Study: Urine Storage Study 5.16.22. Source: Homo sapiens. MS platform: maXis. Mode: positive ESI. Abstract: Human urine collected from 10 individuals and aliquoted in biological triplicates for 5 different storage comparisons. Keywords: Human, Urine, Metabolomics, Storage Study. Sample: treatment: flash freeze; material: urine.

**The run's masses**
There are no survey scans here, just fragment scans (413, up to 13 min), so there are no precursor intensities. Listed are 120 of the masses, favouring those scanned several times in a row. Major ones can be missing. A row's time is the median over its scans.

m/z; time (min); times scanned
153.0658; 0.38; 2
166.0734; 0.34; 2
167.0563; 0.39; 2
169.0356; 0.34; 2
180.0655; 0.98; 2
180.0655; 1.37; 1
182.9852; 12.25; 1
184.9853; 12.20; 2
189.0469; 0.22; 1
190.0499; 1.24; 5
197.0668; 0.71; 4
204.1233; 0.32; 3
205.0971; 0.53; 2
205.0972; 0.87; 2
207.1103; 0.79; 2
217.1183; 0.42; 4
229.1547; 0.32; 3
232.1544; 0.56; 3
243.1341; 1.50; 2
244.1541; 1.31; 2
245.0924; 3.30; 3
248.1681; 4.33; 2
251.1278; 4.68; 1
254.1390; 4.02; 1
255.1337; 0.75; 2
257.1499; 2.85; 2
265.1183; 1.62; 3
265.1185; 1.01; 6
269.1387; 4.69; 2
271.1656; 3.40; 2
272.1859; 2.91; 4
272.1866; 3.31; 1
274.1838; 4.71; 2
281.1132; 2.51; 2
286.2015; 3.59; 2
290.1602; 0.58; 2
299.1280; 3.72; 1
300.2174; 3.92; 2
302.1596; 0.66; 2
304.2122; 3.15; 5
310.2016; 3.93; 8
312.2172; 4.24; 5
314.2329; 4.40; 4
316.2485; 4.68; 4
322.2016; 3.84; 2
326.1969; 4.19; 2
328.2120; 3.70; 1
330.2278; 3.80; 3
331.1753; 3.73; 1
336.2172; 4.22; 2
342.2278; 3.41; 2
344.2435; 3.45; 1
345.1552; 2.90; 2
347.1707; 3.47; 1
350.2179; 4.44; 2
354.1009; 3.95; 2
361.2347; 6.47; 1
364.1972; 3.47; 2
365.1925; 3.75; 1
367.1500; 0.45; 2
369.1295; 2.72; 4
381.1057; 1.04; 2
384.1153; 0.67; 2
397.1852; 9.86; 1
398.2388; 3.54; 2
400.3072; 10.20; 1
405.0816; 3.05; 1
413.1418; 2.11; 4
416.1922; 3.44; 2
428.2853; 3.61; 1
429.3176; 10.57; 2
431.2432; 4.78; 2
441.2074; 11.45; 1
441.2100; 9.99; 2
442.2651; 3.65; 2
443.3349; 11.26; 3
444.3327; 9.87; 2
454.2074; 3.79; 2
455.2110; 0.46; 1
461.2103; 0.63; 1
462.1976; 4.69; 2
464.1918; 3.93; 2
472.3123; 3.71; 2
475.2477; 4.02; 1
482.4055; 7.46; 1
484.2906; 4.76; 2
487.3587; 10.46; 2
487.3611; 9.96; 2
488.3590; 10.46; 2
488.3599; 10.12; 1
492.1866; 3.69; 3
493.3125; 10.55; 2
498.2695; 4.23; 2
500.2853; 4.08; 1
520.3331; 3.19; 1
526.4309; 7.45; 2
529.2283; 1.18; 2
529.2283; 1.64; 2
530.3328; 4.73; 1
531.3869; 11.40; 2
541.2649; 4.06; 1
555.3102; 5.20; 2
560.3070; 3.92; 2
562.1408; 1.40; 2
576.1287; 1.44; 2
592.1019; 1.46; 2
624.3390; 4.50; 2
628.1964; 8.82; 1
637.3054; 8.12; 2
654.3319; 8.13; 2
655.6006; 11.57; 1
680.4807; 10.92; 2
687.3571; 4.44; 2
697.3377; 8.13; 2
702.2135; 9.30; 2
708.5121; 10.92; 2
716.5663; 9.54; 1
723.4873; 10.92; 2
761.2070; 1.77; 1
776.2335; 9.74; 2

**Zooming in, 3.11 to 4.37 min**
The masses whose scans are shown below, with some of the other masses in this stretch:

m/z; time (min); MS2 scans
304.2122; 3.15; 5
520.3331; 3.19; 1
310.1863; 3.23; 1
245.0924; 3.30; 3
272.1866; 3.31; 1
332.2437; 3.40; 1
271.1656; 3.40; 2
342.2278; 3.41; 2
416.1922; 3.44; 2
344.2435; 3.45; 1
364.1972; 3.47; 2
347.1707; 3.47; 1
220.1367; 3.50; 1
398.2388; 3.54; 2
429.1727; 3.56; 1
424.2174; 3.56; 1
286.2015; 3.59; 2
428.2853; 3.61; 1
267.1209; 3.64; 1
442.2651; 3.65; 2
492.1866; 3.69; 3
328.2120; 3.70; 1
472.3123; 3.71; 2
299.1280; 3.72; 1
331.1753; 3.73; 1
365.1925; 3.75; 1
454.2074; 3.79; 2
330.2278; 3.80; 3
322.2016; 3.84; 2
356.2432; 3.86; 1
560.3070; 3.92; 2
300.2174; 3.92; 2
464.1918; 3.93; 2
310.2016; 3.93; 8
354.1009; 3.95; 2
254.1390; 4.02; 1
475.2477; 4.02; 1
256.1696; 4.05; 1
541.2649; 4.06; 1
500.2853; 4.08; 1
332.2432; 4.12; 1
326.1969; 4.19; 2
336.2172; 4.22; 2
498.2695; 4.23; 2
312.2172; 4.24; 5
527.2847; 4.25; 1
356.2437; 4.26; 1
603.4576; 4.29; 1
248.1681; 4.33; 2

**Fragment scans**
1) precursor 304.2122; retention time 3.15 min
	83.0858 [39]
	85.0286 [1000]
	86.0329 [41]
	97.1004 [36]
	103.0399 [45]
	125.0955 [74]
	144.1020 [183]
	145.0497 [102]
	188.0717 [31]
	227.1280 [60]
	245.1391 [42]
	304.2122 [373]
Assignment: Lipid: CAR 8:0;O (C15H29NO5, [M+H]+). Only the carbons, unsaturation and extra oxygens of the chain are known.
Annotated peaks:
  m/z 304.2122 precursor
  m/z 245.1391 C12H21O5+
  m/z 227.1280 C12H19O4+
  m/z 145.0497 C6H9O4+
  m/z 144.1020 C7H14NO2+
  m/z 125.0955 C8H13O+
  m/z 103.0399 C4H7O3+
  m/z 85.0286 C4H5O2+

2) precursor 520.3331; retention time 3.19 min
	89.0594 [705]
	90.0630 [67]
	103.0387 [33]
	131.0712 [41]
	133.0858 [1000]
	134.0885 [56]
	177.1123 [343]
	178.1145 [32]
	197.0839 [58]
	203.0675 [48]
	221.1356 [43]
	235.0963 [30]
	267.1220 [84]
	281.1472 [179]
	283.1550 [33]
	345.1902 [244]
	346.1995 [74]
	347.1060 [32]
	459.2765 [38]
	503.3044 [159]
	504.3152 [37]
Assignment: C22H46O12, [M+NH4]+: undecaethylene glycol or an isomer (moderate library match). OCCOCCOCCOCCOCCOCCOCCOCCOCCOCCOCCO. (Organic oxygen compounds / Organooxygen compounds).
Annotated peaks:
  m/z 503.3044 C22H47O12+
  m/z 177.1123 C8H17O4+
  m/z 133.0858 C6H13O3+
  m/z 131.0712 C6H11O3+
  m/z 89.0594 C4H9O2+

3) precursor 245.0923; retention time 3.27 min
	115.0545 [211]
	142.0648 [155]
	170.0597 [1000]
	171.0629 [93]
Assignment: Ion C13H13N2O3+, likely [M+H]+ of C13H12N2O3; structure open. Estimated probability 1.00. Likely class: Carboxylic acids and derivatives.
Annotated peaks:
  m/z 170.0597 C11H8NO+
  m/z 142.0648 C10H8N+
  m/z 115.0545 C9H7+

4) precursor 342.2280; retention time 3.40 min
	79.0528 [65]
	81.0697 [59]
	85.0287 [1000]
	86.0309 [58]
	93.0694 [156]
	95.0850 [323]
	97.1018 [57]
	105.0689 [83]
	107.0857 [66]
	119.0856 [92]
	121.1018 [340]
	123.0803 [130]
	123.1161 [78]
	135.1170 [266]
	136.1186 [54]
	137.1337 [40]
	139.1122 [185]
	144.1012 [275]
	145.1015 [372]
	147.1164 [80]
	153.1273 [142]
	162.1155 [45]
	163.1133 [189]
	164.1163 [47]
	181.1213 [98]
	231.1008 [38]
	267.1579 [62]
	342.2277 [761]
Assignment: CAR 11:2;O, C18H31NO5, [M+H]+; acylcarnitine by its class-specific fragments.
Annotated peaks:
  m/z 342.2277 precursor
  m/z 181.1213 C11H17O2+
  m/z 153.1273 C10H17O+
  m/z 147.1164 C11H15+
  m/z 145.1015 C11H13+
  m/z 144.1012 C7H14NO2+
  m/z 139.1122 C9H15O+
  m/z 135.1170 C10H15+
  m/z 123.1161 C9H15+
  m/z 123.0803 C8H11O+
  m/z 121.1018 C9H13+
  m/z 119.0856 C9H11+
  m/z 107.0857 C8H11+
  m/z 105.0689 C8H9+
  m/z 97.1018 C7H13+
  m/z 95.0850 C7H11+
  m/z 93.0694 C7H9+
  m/z 85.0287 C4H5O2+
  m/z 81.0697 C6H9+

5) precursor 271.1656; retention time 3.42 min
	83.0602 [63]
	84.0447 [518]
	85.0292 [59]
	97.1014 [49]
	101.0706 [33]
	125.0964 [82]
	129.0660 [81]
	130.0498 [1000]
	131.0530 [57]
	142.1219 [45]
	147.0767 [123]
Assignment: Ion C13H23N2O4+, likely [M+H]+ of C13H22N2O4; structure open. Estimated probability 0.94. Likely class: Carboxylic acids and derivatives.
Annotated peaks:
  m/z 147.0767 C5H11N2O3+
  m/z 142.1219 C8H16NO+
  m/z 130.0498 C5H8NO3+
  m/z 129.0660 C5H9N2O2+
  m/z 125.0964 C8H13O+
  m/z 97.1014 C7H13+
  m/z 85.0292 C4H5O2+
  m/z 84.0447 C4H6NO+
  m/z 83.0602 C4H7N2+

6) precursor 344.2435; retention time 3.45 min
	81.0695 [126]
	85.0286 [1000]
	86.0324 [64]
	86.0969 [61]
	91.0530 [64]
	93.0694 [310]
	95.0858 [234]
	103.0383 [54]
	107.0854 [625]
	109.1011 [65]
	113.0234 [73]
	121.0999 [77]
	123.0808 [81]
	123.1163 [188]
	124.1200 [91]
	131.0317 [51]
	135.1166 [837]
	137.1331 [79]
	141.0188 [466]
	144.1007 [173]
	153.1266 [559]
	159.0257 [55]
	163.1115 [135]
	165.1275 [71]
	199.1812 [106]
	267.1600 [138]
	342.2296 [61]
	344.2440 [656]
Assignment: acylcarnitine; CAR 11:1;O; C18H33NO5; [M+H]+.
Annotated peaks:
  m/z 344.2440 precursor
  m/z 267.1600 C15H23O4+
  m/z 165.1275 C11H17O+
  m/z 163.1115 C11H15O+
  m/z 153.1266 C10H17O+
  m/z 141.0188 C6H5O4+
  m/z 137.1331 C10H17+
  m/z 135.1166 C10H15+
  m/z 123.1163 C9H15+
  m/z 123.0808 C8H11O+
  m/z 113.0234 C5H5O3+
  m/z 109.1011 C8H13+
  m/z 107.0854 C8H11+
  m/z 103.0383 C4H7O3+
  m/z 95.0858 C7H11+
  m/z 93.0694 C7H9+
  m/z 86.0969 C5H12N+
  m/z 85.0286 C4H5O2+
  m/z 81.0695 C6H9+

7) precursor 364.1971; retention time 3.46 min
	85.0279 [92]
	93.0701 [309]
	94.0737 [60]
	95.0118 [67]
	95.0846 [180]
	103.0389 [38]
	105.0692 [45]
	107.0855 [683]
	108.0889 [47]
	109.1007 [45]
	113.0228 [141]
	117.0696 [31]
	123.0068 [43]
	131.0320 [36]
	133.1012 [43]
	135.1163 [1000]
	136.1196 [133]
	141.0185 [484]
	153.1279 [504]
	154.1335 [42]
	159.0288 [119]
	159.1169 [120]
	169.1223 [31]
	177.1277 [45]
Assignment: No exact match. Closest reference: 2-(hydroxymethyl)-6-[4-(hydroxymethyl)-1-propan-2-ylcyclohex-3-en-1-yl]oxyoxane-3,4,5-triol, CC(C)C1(OC2OC(CO)C(O)C(O)C2O)CC=C(CO)CC1 ([M+NH4]+ 350.2173), shifted by +13.9793 (+O -H2). Likely C16H26O8, observed as [M+NH4]+. The scaffold is a hypothesis.
Annotated peaks:
  m/z 159.0288 C6H7O5+
  m/z 153.1279 C10H17O+
  m/z 141.0185 C6H5O4+
  m/z 135.1163 C10H15+
  m/z 133.1012 C10H13+
  m/z 117.0696 C9H9+
  m/z 109.1007 C8H13+
  m/z 107.0855 C8H11+
  m/z 105.0692 C8H9+
  m/z 95.0846 C7H11+
  m/z 95.0118 C5H3O2+
  m/z 93.0701 C7H9+
  m/z 85.0279 C4H5O2+

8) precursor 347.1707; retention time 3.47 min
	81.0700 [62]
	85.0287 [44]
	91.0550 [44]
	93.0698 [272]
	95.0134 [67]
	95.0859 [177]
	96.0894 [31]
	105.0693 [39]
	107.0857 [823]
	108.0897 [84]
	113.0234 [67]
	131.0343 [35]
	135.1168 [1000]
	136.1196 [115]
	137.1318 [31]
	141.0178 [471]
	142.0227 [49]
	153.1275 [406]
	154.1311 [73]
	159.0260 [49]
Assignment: Appears at about the same time as scan 7, and the two masses fit one molecule, C16H26O8, as [M+NH4]+ there and [M+H]+ here. The ion is then C16H27O8+.
Annotated peaks:
  m/z 153.1275 C10H17O+
  m/z 141.0178 C6H5O4+
  m/z 135.1168 C10H15+
  m/z 113.0234 C5H5O3+
  m/z 107.0857 C8H11+
  m/z 95.0859 C7H11+
  m/z 95.0134 C5H3O2+
  m/z 93.0698 C7H9+
  m/z 91.0550 C7H7+
  m/z 85.0287 C4H5O2+
  m/z 81.0700 C6H9+

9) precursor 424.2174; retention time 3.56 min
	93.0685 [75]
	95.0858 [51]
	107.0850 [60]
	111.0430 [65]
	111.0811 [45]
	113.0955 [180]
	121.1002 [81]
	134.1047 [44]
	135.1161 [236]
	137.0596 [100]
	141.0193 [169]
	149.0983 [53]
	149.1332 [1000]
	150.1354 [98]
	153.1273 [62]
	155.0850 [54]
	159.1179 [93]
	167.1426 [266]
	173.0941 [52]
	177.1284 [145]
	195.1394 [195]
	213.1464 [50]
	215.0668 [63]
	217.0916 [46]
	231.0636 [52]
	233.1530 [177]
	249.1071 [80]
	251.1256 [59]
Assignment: Ion C18H34NO10+, likely [M+NH4]+ of C18H30O10; structure open. Estimated probability 0.96.
Annotated peaks:
  m/z 233.1530 C15H21O2+
  m/z 167.1426 C11H19O+
  m/z 155.0850 C12H11+
  m/z 153.1273 C10H17O+
  m/z 149.1332 C11H17+
  m/z 137.0596 C8H9O2+
  m/z 135.1161 C10H15+
  m/z 121.1002 C9H13+
  m/z 113.0955 C7H13O+
  m/z 111.0811 C7H11O+
  m/z 107.0850 C8H11+
  m/z 95.0858 C7H11+

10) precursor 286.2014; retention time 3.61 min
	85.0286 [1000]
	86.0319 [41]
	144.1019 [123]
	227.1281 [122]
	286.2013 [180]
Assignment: The ion is C15H28NO4+. Estimated probability 1.00. Likely class: Fatty Acyls.
Annotated peaks:
  m/z 286.2013 precursor
  m/z 227.1281 C12H19O4+
  m/z 144.1019 C7H14NO2+
  m/z 85.0286 C4H5O2+

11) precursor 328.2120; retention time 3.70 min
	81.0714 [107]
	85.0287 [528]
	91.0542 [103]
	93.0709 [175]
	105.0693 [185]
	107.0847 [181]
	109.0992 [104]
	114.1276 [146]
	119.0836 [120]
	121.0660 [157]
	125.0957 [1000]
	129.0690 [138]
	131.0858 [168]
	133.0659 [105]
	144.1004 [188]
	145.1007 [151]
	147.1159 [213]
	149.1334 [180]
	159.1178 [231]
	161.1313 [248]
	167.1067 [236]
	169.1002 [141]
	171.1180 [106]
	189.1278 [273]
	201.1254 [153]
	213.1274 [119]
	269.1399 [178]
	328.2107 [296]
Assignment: [M+H]+ of CAR 10:2;O, C17H29NO5 (rule-based lipid annotation). The places of the oxygens and of any double bond are not determined.
Annotated peaks:
  m/z 328.2107 precursor
  m/z 213.1274 C15H17O+
  m/z 169.1002 C13H13+
  m/z 167.1067 C10H15O2+
  m/z 149.1334 C11H17+
  m/z 147.1159 C11H15+
  m/z 145.1007 C11H13+
  m/z 131.0858 C10H11+
  m/z 129.0690 C10H9+
  m/z 125.0957 C8H13O+
  m/z 114.1276 C7H16N+
  m/z 107.0847 C8H11+
  m/z 105.0693 C8H9+
  m/z 91.0542 C7H7+
  m/z 85.0287 C4H5O2+

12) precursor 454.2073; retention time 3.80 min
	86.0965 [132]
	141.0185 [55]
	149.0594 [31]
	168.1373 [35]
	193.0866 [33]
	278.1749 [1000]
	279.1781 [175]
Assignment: Ion C22H32NO9+, likely [M+H]+ of C22H31NO9; structure open. Estimated probability 0.99. Likely class: Organooxygen compounds.
Ranked candidates for C22H31NO9 [M+H]+:
  O=C(O)C1OC(Oc2cc(CCCCC(=O)N3CCCCC3)ccc2O)C(O)C(O)C1O (in silico), p=12%
  O=C(O)C1OC(Oc2ccc(CCCCC(=O)N3CCCCC3)cc2O)C(O)C(O)C1O (in silico), p=10%
  something else, p=78%
Annotated peaks:
  m/z 278.1749 C16H24NO3+
  m/z 141.0185 C6H5O4+
  m/z 86.0965 C5H12N+

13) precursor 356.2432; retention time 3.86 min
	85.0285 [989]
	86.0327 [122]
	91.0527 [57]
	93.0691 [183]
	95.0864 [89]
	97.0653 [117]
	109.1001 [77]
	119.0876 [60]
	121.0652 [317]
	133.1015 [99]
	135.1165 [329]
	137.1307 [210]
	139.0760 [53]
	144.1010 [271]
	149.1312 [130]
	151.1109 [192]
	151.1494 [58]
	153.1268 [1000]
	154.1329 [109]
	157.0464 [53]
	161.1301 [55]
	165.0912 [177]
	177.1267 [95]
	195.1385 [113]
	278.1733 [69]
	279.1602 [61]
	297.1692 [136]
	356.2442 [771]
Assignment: [M+H]+ of CAR 12:2;O, C19H33NO5 (rule-based lipid annotation).
Annotated peaks:
  m/z 356.2442 precursor
  m/z 297.1692 C16H25O5+
  m/z 195.1385 C12H19O2+
  m/z 177.1267 C12H17O+
  m/z 165.0912 C10H13O2+
  m/z 153.1268 C10H17O+
  m/z 151.1109 C10H15O+
  m/z 144.1010 C7H14NO2+
  m/z 139.0760 C8H11O2+
  m/z 135.1165 C10H15+
  m/z 133.1015 C10H13+
  m/z 121.0652 C8H9O+
  m/z 97.0653 C6H9O+
  m/z 95.0864 C7H11+
  m/z 93.0691 C7H9+
  m/z 85.0285 C4H5O2+

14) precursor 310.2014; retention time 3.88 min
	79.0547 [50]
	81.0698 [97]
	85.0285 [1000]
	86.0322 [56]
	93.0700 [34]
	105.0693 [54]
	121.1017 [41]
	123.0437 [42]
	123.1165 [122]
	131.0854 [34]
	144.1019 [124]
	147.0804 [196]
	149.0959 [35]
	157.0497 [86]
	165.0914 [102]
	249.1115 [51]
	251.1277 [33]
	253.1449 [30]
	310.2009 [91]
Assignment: Lipid: CAR 10:3 (C17H27NO4, [M+H]+). The chain is known only by its carbons and double bonds.
Annotated peaks:
  m/z 310.2009 precursor
  m/z 165.0914 C10H13O2+
  m/z 157.0497 C7H9O4+
  m/z 147.0804 C10H11O+
  m/z 144.1019 C7H14NO2+
  m/z 123.1165 C9H15+
  m/z 123.0437 C7H7O2+
  m/z 121.1017 C9H13+
  m/z 105.0693 C8H9+
  m/z 85.0285 C4H5O2+
  m/z 81.0698 C6H9+
  m/z 79.0547 C6H7+

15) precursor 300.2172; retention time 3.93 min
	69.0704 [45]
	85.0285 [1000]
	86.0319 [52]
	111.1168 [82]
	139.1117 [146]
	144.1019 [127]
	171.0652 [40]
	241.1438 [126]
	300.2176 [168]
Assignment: acylcarnitine; CAR 9:1; C16H29NO4; [M+H]+.
Annotated peaks:
  m/z 300.2176 precursor
  m/z 241.1438 C13H21O4+
  m/z 144.1019 C7H14NO2+
  m/z 139.1117 C9H15O+
  m/z 111.1168 C8H15+
  m/z 85.0285 C4H5O2+
  m/z 69.0704 C5H9+

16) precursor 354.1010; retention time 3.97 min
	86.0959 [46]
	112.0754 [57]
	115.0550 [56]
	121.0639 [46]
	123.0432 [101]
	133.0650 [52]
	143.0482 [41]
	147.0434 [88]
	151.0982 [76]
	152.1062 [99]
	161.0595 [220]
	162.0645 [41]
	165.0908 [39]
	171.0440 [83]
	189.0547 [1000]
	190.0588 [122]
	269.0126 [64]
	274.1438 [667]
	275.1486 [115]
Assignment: Ion C16H20NO6S+, likely [M+H]+ of C16H19NO6S; structure open. Estimated probability 0.99.
Ranked candidates for C16H19NO6S [M+H]+:
  O=C(C=CC=Cc1ccc(O)c(OS(=O)(=O)O)c1)N1CCCCC1 (in silico), p=8%
  O=C(C=CC=Cc1ccc(OS(=O)(=O)O)c(O)c1)N1CCCCC1 (in silico), p=7%
  something else, p=85%
Annotated peaks:
  m/z 274.1438 C16H20NO3+
  m/z 189.0547 C11H9O3+
  m/z 171.0440 C11H7O2+
  m/z 161.0595 C10H9O2+
  m/z 152.1062 C9H14NO+
  m/z 147.0434 C9H7O2+
  m/z 143.0482 C10H7O+
  m/z 133.0650 C9H9O+
  m/z 123.0432 C7H7O2+
  m/z 121.0639 C8H9O+
  m/z 115.0550 C9H7+
  m/z 112.0754 C6H10NO+
  m/z 86.0959 C5H12N+

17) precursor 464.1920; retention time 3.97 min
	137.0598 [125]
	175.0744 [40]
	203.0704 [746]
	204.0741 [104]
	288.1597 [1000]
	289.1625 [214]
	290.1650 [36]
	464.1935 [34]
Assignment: Ion C23H30NO9+, likely [M+H]+ of C23H29NO9; structure open. Estimated probability 0.97. Likely class: Organooxygen compounds.
Ranked candidates for C23H29NO9 [M+H]+:
  COc1cc(C=CC=CC(=O)N2CCCCC2)ccc1OC1OC(C(=O)O)C(O)C(O)C1O (in silico), p=21%
  COc1ccc(C=CC=CC(=O)N2CCCCC2)cc1OC1OC(C(=O)O)C(O)C(O)C1O (in silico), p=3%
  something else, p=76%
Annotated peaks:
  m/z 464.1935 precursor
  m/z 288.1597 C17H22NO3+
  m/z 203.0704 C12H11O3+
  m/z 175.0744 C11H11O2+
  m/z 137.0598 C8H9O2+

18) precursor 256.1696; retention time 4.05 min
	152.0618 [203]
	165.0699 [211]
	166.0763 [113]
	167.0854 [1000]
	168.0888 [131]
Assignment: The ion is C17H22NO+. Estimated probability 1.00. Likely class: Benzene and substituted derivatives.
Annotated peaks:
  m/z 167.0854 C13H11+
  m/z 152.0618 C12H8+•

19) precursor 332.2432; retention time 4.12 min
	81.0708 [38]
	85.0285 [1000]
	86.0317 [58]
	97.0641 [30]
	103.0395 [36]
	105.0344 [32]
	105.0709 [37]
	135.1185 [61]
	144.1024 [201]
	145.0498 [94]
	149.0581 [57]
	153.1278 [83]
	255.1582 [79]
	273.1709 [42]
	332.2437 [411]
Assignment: CAR 10:0;O, C17H33NO5, [M+H]+; acylcarnitine by its class-specific fragments.
Annotated peaks:
  m/z 332.2437 precursor
  m/z 255.1582 C14H23O4+
  m/z 153.1278 C10H17O+
  m/z 145.0498 C6H9O4+
  m/z 144.1024 C7H14NO2+
  m/z 85.0285 C4H5O2+

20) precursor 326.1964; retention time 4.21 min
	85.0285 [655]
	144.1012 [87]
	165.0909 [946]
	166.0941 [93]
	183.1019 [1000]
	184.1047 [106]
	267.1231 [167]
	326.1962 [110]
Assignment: Level 3: CAR 10:3;O | C17H27NO5 | [M+H]+.
Annotated peaks:
  m/z 326.1962 precursor
  m/z 267.1231 C14H19O5+
  m/z 183.1019 C10H15O3+
  m/z 165.0909 C10H13O2+
  m/z 144.1012 C7H14NO2+
  m/z 85.0285 C4H5O2+

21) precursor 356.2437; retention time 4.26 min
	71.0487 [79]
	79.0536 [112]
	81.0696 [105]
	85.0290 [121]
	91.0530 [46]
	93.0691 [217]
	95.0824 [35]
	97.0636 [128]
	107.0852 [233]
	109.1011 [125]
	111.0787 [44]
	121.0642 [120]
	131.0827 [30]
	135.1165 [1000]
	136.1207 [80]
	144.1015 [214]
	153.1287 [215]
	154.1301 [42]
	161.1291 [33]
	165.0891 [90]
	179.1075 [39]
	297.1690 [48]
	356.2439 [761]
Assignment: The ion is C19H34NO5+. Estimated probability 0.99.
Annotated peaks:
  m/z 356.2439 precursor
  m/z 297.1690 C16H25O5+
  m/z 144.1015 C7H14NO2+
  m/z 135.1165 C10H15+
  m/z 121.0642 C8H9O+
  m/z 109.1011 C8H13+
  m/z 107.0852 C8H11+
  m/z 93.0691 C7H9+
  m/z 85.0290 C4H5O2+
  m/z 81.0696 C6H9+
  m/z 79.0536 C6H7+
  m/z 71.0487 C4H7O+

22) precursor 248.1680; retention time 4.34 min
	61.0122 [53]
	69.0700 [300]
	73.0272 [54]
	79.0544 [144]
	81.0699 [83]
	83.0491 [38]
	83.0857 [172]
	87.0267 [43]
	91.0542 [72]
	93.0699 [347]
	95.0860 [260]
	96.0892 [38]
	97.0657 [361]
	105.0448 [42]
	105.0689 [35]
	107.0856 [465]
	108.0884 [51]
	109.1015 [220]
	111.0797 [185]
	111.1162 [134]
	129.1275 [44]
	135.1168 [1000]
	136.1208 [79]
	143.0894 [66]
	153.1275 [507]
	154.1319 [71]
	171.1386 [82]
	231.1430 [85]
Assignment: The ion is C12H26NO2S+. Another ion of the same compound would help confirm this. Estimated probability 0.93.
Annotated peaks:
  m/z 171.1386 C10H19O2+
  m/z 153.1275 C10H17O+
  m/z 143.0894 C8H15S+
  m/z 135.1168 C10H15+
  m/z 129.1275 C8H17O+
  m/z 111.1162 C8H15+
  m/z 111.0797 C7H11O+
  m/z 109.1015 C8H13+
  m/z 107.0856 C8H11+
  m/z 97.0657 C6H9O+
  m/z 95.0860 C7H11+
  m/z 93.0699 C7H9+
  m/z 91.0542 C7H7+
  m/z 87.0267 C4H7S+
  m/z 83.0857 C6H11+
  m/z 81.0699 C6H9+
  m/z 79.0544 C6H7+
  m/z 69.0700 C5H9+

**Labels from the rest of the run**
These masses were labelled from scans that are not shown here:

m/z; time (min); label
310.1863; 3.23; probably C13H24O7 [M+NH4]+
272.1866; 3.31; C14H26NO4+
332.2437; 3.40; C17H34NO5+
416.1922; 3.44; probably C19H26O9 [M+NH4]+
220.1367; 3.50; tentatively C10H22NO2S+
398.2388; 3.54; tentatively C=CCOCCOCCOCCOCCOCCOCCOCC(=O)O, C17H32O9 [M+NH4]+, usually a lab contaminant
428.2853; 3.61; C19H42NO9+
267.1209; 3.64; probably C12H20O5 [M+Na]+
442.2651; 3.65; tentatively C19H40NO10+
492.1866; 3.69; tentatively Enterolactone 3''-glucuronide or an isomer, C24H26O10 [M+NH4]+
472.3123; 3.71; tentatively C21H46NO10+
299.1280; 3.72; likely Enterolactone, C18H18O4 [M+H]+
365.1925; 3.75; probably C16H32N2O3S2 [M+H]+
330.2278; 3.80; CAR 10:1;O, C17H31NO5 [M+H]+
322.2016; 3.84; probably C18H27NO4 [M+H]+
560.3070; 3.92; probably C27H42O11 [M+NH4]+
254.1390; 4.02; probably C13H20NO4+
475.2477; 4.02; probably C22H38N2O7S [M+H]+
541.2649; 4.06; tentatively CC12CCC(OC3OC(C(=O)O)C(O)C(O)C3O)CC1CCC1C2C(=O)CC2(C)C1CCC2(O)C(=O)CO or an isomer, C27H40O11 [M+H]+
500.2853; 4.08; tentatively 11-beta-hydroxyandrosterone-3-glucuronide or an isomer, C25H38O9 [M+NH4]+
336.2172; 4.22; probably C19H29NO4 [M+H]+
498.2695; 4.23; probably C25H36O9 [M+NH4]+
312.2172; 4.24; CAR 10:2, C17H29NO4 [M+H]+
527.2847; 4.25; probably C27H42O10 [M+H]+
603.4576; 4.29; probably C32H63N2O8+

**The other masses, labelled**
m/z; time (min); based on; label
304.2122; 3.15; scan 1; CAR 8:0;O, C15H29NO5 [M+H]+
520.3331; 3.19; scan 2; tentatively undecaethylene glycol or an isomer, C22H46O12 [M+NH4]+, usually a lab contaminant
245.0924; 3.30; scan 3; probably C13H12N2O3 [M+H]+
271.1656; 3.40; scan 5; probably C13H22N2O4 [M+H]+
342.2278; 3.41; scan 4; CAR 11:2;O, C18H31NO5 [M+H]+
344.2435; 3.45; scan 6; CAR 11:1;O, C18H33NO5 [M+H]+
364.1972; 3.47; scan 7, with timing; probably [M+NH4]+ of the molecule that gives 347.1707 (C16H26O8)
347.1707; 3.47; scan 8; probably C16H26O8 [M+H]+
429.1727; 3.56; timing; probably [M+Na]+ of the molecule that gives 424.2174 (C18H30O10)
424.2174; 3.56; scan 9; probably C18H30O10 [M+NH4]+
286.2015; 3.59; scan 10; C15H28NO4+
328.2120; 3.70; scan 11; CAR 10:2;O, C17H29NO5 [M+H]+
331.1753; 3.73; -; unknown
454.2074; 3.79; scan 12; probably C22H31NO9 [M+H]+
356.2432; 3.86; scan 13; CAR 12:2;O, C19H33NO5 [M+H]+
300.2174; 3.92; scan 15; CAR 9:1, C16H29NO4 [M+H]+
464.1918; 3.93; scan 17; probably C23H29NO9 [M+H]+
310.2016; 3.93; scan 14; CAR 10:3, C17H27NO4 [M+H]+
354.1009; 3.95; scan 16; probably C16H19NO6S [M+H]+
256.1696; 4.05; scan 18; C17H22NO+
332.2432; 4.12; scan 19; CAR 10:0;O, C17H33NO5 [M+H]+
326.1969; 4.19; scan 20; CAR 10:3;O, C17H27NO5 [M+H]+
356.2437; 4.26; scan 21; C19H34NO5+
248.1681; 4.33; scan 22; probably C12H26NO2S+

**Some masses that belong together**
- At 3.47 min, 2 masses probably come from one molecule, C16H26O8: 347.1707 [M+H]+ and 364.1972 [M+NH4]+.
- At 3.56 min, 2 masses probably come from one molecule, C18H30O10: 424.2174 [M+NH4]+ and 429.1727 [M+Na]+.